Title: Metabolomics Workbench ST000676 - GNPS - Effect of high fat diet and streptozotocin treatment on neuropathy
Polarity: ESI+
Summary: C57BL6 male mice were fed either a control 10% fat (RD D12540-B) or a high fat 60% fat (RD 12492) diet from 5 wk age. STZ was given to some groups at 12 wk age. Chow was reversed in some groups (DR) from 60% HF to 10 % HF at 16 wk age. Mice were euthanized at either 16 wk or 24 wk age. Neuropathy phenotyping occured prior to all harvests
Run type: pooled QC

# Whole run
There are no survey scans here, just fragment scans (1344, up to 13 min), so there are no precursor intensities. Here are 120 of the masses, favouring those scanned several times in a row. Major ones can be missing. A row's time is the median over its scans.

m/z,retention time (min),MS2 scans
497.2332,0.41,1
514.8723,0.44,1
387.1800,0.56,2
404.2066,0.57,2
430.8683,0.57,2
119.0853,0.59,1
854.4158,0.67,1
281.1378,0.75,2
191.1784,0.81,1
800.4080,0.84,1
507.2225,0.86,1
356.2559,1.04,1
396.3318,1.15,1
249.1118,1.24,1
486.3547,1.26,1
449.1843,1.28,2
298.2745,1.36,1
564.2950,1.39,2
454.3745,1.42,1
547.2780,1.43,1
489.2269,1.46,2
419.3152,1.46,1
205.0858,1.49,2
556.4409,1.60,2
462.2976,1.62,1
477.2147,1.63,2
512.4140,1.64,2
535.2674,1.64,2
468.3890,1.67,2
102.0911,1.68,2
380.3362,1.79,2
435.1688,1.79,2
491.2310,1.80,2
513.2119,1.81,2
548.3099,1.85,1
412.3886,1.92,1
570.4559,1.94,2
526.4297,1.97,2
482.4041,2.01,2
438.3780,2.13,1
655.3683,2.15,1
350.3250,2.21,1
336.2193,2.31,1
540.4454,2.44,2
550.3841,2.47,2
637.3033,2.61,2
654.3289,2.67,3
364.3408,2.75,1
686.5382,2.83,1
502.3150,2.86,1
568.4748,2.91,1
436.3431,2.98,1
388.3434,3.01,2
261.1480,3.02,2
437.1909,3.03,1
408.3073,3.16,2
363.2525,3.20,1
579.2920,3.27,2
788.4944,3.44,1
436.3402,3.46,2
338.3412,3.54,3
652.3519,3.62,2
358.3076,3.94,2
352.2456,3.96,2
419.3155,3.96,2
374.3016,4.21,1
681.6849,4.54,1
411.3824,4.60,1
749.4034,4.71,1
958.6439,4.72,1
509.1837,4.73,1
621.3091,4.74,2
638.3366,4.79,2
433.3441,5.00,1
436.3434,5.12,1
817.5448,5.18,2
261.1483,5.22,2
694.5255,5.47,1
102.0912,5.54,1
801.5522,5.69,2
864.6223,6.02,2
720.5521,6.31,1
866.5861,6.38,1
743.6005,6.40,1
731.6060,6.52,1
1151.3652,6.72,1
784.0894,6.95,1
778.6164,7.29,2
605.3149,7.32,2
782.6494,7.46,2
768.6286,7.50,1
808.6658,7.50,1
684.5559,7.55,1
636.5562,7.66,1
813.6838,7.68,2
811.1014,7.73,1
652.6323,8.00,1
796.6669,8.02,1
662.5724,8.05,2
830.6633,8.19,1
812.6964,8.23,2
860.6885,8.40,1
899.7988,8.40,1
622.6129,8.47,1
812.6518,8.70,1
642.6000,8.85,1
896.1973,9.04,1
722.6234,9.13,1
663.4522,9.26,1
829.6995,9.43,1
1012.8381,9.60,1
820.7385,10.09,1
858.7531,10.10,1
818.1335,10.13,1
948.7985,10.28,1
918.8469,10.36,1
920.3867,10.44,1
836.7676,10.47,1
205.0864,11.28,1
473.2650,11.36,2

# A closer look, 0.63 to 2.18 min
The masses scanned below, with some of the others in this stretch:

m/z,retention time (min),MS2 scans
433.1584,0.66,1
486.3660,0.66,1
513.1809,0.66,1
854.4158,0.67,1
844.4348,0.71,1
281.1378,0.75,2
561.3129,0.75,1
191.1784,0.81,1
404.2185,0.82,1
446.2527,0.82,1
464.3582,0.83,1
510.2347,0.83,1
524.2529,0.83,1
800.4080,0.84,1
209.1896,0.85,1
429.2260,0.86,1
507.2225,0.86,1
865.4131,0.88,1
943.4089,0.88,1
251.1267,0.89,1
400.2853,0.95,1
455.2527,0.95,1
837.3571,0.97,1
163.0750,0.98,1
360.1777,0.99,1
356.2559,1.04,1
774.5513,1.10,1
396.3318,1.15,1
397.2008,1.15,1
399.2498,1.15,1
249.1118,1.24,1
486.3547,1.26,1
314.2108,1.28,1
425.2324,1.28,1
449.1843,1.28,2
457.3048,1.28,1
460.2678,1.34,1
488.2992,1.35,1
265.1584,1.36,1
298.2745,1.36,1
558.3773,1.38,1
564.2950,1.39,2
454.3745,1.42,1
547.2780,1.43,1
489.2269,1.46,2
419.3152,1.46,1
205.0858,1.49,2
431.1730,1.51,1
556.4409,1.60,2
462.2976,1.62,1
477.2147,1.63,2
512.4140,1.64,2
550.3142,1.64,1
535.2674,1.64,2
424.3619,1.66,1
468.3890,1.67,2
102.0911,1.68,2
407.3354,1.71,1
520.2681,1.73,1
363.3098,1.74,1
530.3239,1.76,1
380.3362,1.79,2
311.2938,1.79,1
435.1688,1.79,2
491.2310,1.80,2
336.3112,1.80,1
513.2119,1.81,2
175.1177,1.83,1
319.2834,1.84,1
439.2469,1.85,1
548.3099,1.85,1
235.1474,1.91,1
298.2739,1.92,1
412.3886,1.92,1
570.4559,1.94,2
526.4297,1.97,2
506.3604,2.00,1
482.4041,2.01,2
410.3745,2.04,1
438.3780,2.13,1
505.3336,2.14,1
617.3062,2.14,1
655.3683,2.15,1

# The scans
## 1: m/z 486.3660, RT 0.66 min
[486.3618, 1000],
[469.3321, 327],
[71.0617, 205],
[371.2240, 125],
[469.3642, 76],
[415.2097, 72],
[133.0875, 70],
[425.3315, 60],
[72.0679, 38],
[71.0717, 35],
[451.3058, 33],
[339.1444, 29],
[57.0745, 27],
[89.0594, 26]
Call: By mass alone: 89.0594 C4H9O2+. No confident formula. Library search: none.

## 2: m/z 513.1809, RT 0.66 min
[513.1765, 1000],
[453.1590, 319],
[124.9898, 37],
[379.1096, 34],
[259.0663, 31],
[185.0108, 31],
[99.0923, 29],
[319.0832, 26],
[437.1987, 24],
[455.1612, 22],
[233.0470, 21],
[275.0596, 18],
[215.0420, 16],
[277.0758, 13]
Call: Precursor loses C2H4O2 to 453.1590. By mass alone: 99.0923 C5H11N2+. No confident formula. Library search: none.

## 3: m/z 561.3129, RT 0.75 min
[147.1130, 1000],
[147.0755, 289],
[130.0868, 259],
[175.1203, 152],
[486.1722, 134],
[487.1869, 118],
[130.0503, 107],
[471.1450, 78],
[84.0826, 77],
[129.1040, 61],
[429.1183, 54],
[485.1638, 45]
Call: By mass alone: 147.0755 C5H11N2O3+, 130.0868 C6H12NO2+, 130.0503 C5H8NO3+. No confident formula. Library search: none.

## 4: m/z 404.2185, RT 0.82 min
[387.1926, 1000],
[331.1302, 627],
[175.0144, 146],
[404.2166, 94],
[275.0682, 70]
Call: Likely metal adduct ion. Confidence 0.57.

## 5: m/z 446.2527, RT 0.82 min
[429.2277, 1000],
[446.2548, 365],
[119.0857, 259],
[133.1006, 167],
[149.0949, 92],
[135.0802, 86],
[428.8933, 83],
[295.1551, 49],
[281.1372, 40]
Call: Precursor loses NH3 to 429.2277. By mass alone: 133.1006 C10H13+, 119.0857 C9H11+. No confident formula. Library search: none.

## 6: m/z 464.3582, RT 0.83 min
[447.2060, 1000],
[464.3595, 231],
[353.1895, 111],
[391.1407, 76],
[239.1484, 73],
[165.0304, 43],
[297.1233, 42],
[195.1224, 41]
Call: Ion formula probably C24H50NO7+. This scan alone may not settle the call. Much of the strong signal is not assigned to this ion.

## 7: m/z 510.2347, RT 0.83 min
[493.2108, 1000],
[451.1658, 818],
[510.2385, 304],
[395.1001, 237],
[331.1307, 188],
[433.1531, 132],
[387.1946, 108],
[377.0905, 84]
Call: Ion formula probably C22H42NO8P2+. This scan alone may not settle the call. Confidence 0.57.
Annotated peaks: 510.2385 C22H42NO8P2+ (precursor); 493.2108 C22H39O8P2+ loss of NH3; 451.1658 C19H33O8P2+ loss of C3H9N; 433.1531 C19H31O7P2+; 395.1001 C15H25O8P2+

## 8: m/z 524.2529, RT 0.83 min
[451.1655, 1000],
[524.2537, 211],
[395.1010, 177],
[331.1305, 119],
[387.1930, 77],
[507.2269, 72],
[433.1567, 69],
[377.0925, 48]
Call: No confident formula. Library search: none.

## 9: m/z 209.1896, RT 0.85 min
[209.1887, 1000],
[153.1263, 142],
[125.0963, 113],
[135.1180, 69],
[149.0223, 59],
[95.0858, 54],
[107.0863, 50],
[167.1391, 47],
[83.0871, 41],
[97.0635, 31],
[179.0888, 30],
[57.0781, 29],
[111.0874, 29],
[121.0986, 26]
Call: The ion is C14H25O+. This scan alone may not settle the call.

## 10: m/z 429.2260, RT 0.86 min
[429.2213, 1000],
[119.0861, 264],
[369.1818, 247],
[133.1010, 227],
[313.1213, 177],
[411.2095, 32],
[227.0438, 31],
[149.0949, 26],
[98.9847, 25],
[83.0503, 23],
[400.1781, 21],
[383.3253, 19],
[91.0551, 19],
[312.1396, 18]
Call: By mass alone: 133.1010 C10H13+, 119.0861 C9H11+, 91.0551 C7H7+. No confident formula. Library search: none.

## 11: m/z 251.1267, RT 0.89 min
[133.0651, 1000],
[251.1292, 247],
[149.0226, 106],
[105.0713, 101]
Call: C14H19O4+; most likely C14H18O4 as [M+H]+. No structure assigned. Confidence 0.81. Likely class: Benzene and substituted derivatives.
Annotated peaks: 251.1292 C14H19O4+ (precursor); 149.0226 C8H5O3+; 133.0651 C9H9O+

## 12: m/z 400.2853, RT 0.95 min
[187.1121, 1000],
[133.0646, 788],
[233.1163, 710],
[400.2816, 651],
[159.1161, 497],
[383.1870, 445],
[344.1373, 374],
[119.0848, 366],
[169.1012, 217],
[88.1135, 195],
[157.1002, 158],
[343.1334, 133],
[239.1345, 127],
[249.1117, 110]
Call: Candidate ion formulas, none certain: C25H38NO3+, score 0.68. If right, neutral C25H37NO3, [M+H]+. Assuming C25H38NO3+: fragments: 233.1163 C14H17O3+, 187.1121 C13H15O+, 169.1012 C13H13+, 159.1161 C12H15+, 133.0646 C9H9O+, 119.0848 C9H11+. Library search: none.

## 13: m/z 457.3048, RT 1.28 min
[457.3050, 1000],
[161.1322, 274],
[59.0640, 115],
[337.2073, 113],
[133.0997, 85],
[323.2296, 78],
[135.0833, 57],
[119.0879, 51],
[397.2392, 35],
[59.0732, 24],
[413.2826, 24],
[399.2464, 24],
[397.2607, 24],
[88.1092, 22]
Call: By mass alone: 161.1322 C12H17+. No confident formula. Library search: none.

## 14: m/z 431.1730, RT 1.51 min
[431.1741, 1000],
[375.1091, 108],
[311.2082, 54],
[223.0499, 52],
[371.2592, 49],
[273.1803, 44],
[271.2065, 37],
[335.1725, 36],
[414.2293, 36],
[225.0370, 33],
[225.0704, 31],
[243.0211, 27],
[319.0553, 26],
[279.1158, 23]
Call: Precursor loses C4H8 to 375.1091. No confident formula. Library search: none.

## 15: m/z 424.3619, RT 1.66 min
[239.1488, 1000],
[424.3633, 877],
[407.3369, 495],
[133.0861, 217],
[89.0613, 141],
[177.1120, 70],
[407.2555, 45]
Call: Likely Laureth-5, CCCCCCCCCCCCOCCOCCOCCOCCOCCO or a close isomer (C22H46O6, [M+NH4]+). Confidence 0.78. Likely class: Organooxygen compounds.
Annotated peaks: 424.3633 C22H50NO6+ (precursor); 407.3369 C22H47O6+ loss of NH3; 239.1488 C10H23O6+

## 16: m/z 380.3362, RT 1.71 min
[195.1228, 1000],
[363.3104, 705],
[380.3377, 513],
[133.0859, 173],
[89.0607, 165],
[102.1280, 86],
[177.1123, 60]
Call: Likely 3,6,9,12-Tetraoxatetracosan-1-ol, CCCCCCCCCCCCOCCOCCOCCOCCO or a close isomer (C20H42O5, [M+NH4]+). Confidence 0.79. Likely class: Organooxygen compounds.
Annotated peaks: 380.3377 C20H46NO5+ (precursor); 363.3104 C20H43O5+ loss of NH3; 195.1228 C8H19O5+

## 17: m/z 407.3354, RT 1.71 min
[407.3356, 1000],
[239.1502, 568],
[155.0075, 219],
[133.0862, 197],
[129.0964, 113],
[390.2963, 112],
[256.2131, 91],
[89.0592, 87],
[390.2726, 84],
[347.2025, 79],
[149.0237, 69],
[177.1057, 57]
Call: Comes out with scan 15, and the two masses fit one molecule, C22H46O6, as [M+NH4]+ there and [M+H]+ here. [M+H]+ of C22H46O6; a weak lead is Laureth-5, CCCCCCCCCCCCOCCOCCOCCOCCOCCO or something close to it. This scan alone may not settle the call. Confidence 0.67.
Structure candidates for C22H46O6 [M+H]+, most likely first: Laureth-5, CCCCCCCCCCCCOCCOCCOCCOCCOCCO 0.31; not listed 0.69
Annotated peaks: 407.3356 C22H47O6+ (precursor); 239.1502 C10H23O6+

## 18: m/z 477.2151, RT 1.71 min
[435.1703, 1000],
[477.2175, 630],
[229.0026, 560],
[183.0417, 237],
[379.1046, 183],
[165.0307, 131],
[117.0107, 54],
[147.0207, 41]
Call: Ion formula probably C22H39O7P2+. Confidence 0.74. Likely class: Benzene and substituted derivatives.
Annotated peaks: 477.2175 C22H39O7P2+ (precursor); 435.1703 C19H33O7P2+ loss of C3H6; 229.0026 C5H11O6P2+; 165.0307 C5H10O4P+; 147.0207 C5H8O3P+

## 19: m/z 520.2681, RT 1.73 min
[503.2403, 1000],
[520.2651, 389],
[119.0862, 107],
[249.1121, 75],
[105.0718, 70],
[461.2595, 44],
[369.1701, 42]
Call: Ion formula probably C31H38NO6+. Confidence 0.58.
Annotated peaks: 520.2651 C31H38NO6+ (precursor); 503.2403 C31H35O6+ loss of NH3; 369.1701 C22H25O5+; 249.1121 C14H17O4+; 119.0862 C9H11+

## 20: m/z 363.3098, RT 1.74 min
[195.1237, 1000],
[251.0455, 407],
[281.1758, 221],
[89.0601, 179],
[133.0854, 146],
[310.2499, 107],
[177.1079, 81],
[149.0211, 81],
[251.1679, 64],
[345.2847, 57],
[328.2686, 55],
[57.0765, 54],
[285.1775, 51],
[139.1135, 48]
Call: Appears at about the same time as scan 16, and together they fit one molecule, C20H42O5, as [M+NH4]+ there and [M+H]+ here. [M+H]+ of C20H42O5; a weak lead is 3,6,9,12-Tetraoxatetracosan-1-ol, CCCCCCCCCCCCOCCOCCOCCOCCO or something close to it. This scan alone may not settle the call. Confidence 0.59.
Structure candidates for C20H42O5 [M+H]+, most likely first: 3,6,9,12-Tetraoxatetracosan-1-ol, CCCCCCCCCCCCOCCOCCOCCOCCO 0.40; 2-[2-[2-[2-(4-methylundecoxy)ethoxy]ethoxy]ethoxy]ethanol, CCCCCCCC(C)CCCOCCOCCOCCOCCO 0.04; 2-[2-[2-[2-(3-methylundecoxy)ethoxy]ethoxy]ethoxy]ethanol, CCCCCCCCC(C)CCOCCOCCOCCOCCO 0.04; 2-[2-[2-[2-(2-methylundecoxy)ethoxy]ethoxy]ethoxy]ethanol, CCCCCCCCCC(C)COCCOCCOCCOCCO 0.04; 2-[2-[2-(2-dodecan-2-yloxyethoxy)ethoxy]ethoxy]ethanol, CCCCCCCCCCC(C)OCCOCCOCCOCCO 0.04; not listed 0.44
Annotated peaks: 195.1237 C8H19O5+

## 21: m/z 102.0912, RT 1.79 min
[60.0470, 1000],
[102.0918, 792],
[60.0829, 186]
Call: Ion formula probably C5H12NO+.

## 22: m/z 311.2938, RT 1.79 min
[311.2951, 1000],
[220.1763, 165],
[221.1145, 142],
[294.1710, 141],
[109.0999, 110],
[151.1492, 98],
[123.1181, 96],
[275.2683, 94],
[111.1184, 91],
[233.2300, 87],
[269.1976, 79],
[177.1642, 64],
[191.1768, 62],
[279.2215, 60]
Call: The ion is C20H39O2+.

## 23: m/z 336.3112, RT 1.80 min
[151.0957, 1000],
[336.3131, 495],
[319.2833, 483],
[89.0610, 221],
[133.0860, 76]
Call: Likely Triethylene Glycol Monododecyl Ether, CCCCCCCCCCCCOCCOCCOCCO or a close isomer (C18H38O4, [M+NH4]+). Confidence 0.80. Likely class: Organooxygen compounds.
Annotated peaks: 336.3131 C18H42NO4+ (precursor); 319.2833 C18H39O4+ loss of NH3; 151.0957 C6H15O4+

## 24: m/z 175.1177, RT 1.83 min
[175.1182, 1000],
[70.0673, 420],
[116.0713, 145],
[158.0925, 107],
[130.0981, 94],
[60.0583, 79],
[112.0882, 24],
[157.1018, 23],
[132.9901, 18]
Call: Ion formula probably C6H15N4O2+. This scan alone may not settle the call.

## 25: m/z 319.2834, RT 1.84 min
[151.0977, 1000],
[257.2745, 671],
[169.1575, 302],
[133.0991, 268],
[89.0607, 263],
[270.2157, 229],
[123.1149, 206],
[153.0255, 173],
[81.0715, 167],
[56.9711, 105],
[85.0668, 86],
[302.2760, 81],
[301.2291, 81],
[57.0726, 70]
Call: Comes out with scan 23, and together they fit one molecule, C18H38O4, as [M+NH4]+ there and [M+H]+ here. The ion is then C18H39O4+.

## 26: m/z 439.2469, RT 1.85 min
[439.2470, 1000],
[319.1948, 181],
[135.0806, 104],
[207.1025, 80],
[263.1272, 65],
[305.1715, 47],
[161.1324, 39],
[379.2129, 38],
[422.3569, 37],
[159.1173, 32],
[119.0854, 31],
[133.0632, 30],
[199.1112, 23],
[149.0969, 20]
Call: By mass alone: 161.1324 C12H17+, 159.1173 C12H15+, 149.0969 C10H13O+, 119.0854 C9H11+. No confident formula. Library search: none.

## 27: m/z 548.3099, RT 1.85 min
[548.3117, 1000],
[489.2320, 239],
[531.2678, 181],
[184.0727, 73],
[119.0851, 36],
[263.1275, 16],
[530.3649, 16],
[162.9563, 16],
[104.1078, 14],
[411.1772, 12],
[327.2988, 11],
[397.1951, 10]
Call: By mass alone: 119.0851 C9H11+, 104.1078 C5H14NO+. No confident formula. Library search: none.

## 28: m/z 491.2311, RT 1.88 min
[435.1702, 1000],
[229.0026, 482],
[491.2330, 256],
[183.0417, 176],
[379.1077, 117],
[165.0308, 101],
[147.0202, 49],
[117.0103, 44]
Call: Ion formula probably C23H41O7P2+. Confidence 0.59. Likely class: Benzene and substituted derivatives.
Annotated peaks: 491.2330 C23H41O7P2+ (precursor); 435.1702 C19H33O7P2+ loss of C4H8; 379.1077 C15H25O7P2+; 229.0026 C5H11O6P2+; 165.0308 C5H10O4P+; 147.0202 C5H8O3P+

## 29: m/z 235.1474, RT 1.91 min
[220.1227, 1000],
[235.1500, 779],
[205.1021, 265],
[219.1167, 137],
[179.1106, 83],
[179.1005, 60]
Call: The ion is C18H19+. May be an in-source fragment.

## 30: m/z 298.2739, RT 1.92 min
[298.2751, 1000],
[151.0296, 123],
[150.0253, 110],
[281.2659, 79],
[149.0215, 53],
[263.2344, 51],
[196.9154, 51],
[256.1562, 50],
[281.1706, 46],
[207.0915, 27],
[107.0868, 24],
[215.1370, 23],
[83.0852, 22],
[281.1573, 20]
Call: Ion formula probably C18H36NO2+.

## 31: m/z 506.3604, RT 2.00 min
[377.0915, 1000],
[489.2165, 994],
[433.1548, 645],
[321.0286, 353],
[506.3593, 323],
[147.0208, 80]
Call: Ion formula probably C26H53NO6P+. Much of the strong signal is not assigned to this ion.

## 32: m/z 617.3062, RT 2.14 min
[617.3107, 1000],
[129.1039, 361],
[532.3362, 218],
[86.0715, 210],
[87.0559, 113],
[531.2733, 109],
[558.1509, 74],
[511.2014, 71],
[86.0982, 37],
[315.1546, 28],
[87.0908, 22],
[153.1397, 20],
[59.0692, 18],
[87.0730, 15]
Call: By mass alone: 153.1397 C9H17N2+, 87.0908 C4H11N2+, 87.0559 C3H7N2O+. No confident formula. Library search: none.

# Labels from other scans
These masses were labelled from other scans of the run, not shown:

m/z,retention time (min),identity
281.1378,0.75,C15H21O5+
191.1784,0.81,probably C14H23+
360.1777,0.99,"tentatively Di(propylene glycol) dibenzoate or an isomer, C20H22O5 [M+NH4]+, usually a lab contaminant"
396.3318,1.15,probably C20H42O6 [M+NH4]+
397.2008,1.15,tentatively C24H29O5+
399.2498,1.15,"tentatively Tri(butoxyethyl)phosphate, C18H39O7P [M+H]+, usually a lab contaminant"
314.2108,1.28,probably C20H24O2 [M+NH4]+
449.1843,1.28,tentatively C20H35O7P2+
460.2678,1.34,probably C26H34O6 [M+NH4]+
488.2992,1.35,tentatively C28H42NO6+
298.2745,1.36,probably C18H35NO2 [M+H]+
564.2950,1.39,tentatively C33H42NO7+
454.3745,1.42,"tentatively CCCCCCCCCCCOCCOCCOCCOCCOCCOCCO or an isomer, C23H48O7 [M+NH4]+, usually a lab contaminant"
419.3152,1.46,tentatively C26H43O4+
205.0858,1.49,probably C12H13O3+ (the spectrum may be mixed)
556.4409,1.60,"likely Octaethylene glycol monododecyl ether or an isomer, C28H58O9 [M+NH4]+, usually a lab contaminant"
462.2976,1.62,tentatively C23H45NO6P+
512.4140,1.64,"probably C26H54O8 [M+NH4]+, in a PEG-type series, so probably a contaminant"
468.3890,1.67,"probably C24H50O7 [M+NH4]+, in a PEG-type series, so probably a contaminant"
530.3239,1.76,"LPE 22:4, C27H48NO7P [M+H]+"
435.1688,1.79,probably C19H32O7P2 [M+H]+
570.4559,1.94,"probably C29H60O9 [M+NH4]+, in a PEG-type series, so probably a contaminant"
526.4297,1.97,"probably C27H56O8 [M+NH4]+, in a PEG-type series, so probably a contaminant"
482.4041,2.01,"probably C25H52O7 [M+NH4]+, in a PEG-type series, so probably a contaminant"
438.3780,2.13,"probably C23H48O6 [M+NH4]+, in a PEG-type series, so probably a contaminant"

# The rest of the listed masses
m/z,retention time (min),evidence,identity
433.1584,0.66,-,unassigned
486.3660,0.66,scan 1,unassigned
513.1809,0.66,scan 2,unassigned
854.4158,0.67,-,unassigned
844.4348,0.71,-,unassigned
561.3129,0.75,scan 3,unassigned
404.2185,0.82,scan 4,probably a metal adduct ion
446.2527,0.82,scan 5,unassigned
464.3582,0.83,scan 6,tentatively C24H50NO7+ (the spectrum may be mixed)
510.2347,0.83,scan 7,tentatively C22H42NO8P2+
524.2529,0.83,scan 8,unassigned
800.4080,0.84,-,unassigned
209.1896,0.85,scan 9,probably C14H25O+
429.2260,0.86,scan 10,unassigned
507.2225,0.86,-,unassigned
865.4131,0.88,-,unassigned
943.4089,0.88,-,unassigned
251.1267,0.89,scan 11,probably C14H18O4 [M+H]+
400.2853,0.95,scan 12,unassigned
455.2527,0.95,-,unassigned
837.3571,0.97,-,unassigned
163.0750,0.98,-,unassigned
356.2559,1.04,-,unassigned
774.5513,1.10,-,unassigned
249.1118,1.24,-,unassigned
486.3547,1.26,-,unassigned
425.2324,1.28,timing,probably [M+H-H2O]+ of the molecule that gives 460.2678 (C26H34O6)
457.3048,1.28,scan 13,unassigned
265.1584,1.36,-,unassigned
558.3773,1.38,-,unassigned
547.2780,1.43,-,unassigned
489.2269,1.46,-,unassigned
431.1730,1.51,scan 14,unassigned
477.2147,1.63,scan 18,tentatively C22H39O7P2+
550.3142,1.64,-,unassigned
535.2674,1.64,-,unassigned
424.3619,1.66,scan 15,"likely Laureth-5 or an isomer, C22H46O6 [M+NH4]+, usually a lab contaminant"
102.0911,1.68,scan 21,tentatively C5H12NO+
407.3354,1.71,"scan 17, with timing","probably [M+H]+ of the molecule that gives 424.3619 (likely Laureth-5 or an isomer), usually a lab contaminant"
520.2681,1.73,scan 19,tentatively C31H38NO6+
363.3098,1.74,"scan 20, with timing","probably [M+H]+ of the molecule that gives 380.3362 (likely 3,6,9,12-Tetraoxatetracosan-1-ol or an isomer), usually a lab contaminant"
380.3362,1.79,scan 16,"likely 3,6,9,12-Tetraoxatetracosan-1-ol or an isomer, C20H42O5 [M+NH4]+, usually a lab contaminant"
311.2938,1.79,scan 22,probably C20H39O2+
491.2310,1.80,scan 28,tentatively C23H41O7P2+
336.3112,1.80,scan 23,"likely Triethylene Glycol Monododecyl Ether or an isomer, C18H38O4 [M+NH4]+, usually a lab contaminant"
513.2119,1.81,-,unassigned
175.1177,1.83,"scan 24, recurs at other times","tentatively C6H15N4O2+ (perhaps background, or a peak's tail)"
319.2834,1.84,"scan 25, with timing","probably [M+H]+ of the molecule that gives 336.3112 (likely Triethylene Glycol Monododecyl Ether or an isomer), usually a lab contaminant"
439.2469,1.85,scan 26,unassigned
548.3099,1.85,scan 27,unassigned
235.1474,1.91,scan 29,probably C18H19+
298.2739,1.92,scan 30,tentatively C18H36NO2+
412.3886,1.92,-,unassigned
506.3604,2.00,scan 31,tentatively C26H53NO6P+ (the spectrum may be mixed)
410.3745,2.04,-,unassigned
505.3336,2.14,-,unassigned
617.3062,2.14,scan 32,unassigned
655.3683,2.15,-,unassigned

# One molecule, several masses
- At 1.34 min, 2 masses probably come from one molecule, C26H34O6: 460.2678 [M+NH4]+ and 425.2324 [M+H-H2O]+.
- At 1.66 min, 2 masses probably come from one molecule, likely Laureth-5 or an isomer (C22H46O6), usually a lab contaminant: 424.3619 [M+NH4]+ and 407.3354 [M+H]+.
- At 1.79 min, 2 masses probably come from one molecule, likely 3,6,9,12-Tetraoxatetracosan-1-ol or an isomer (C20H42O5), usually a lab contaminant: 380.3362 [M+NH4]+ and 363.3098 [M+H]+.
- At 1.80 min, 2 masses probably come from one molecule, likely Triethylene Glycol Monododecyl Ether or an isomer (C18H38O4), usually a lab contaminant: 336.3112 [M+NH4]+ and 319.2834 [M+H]+.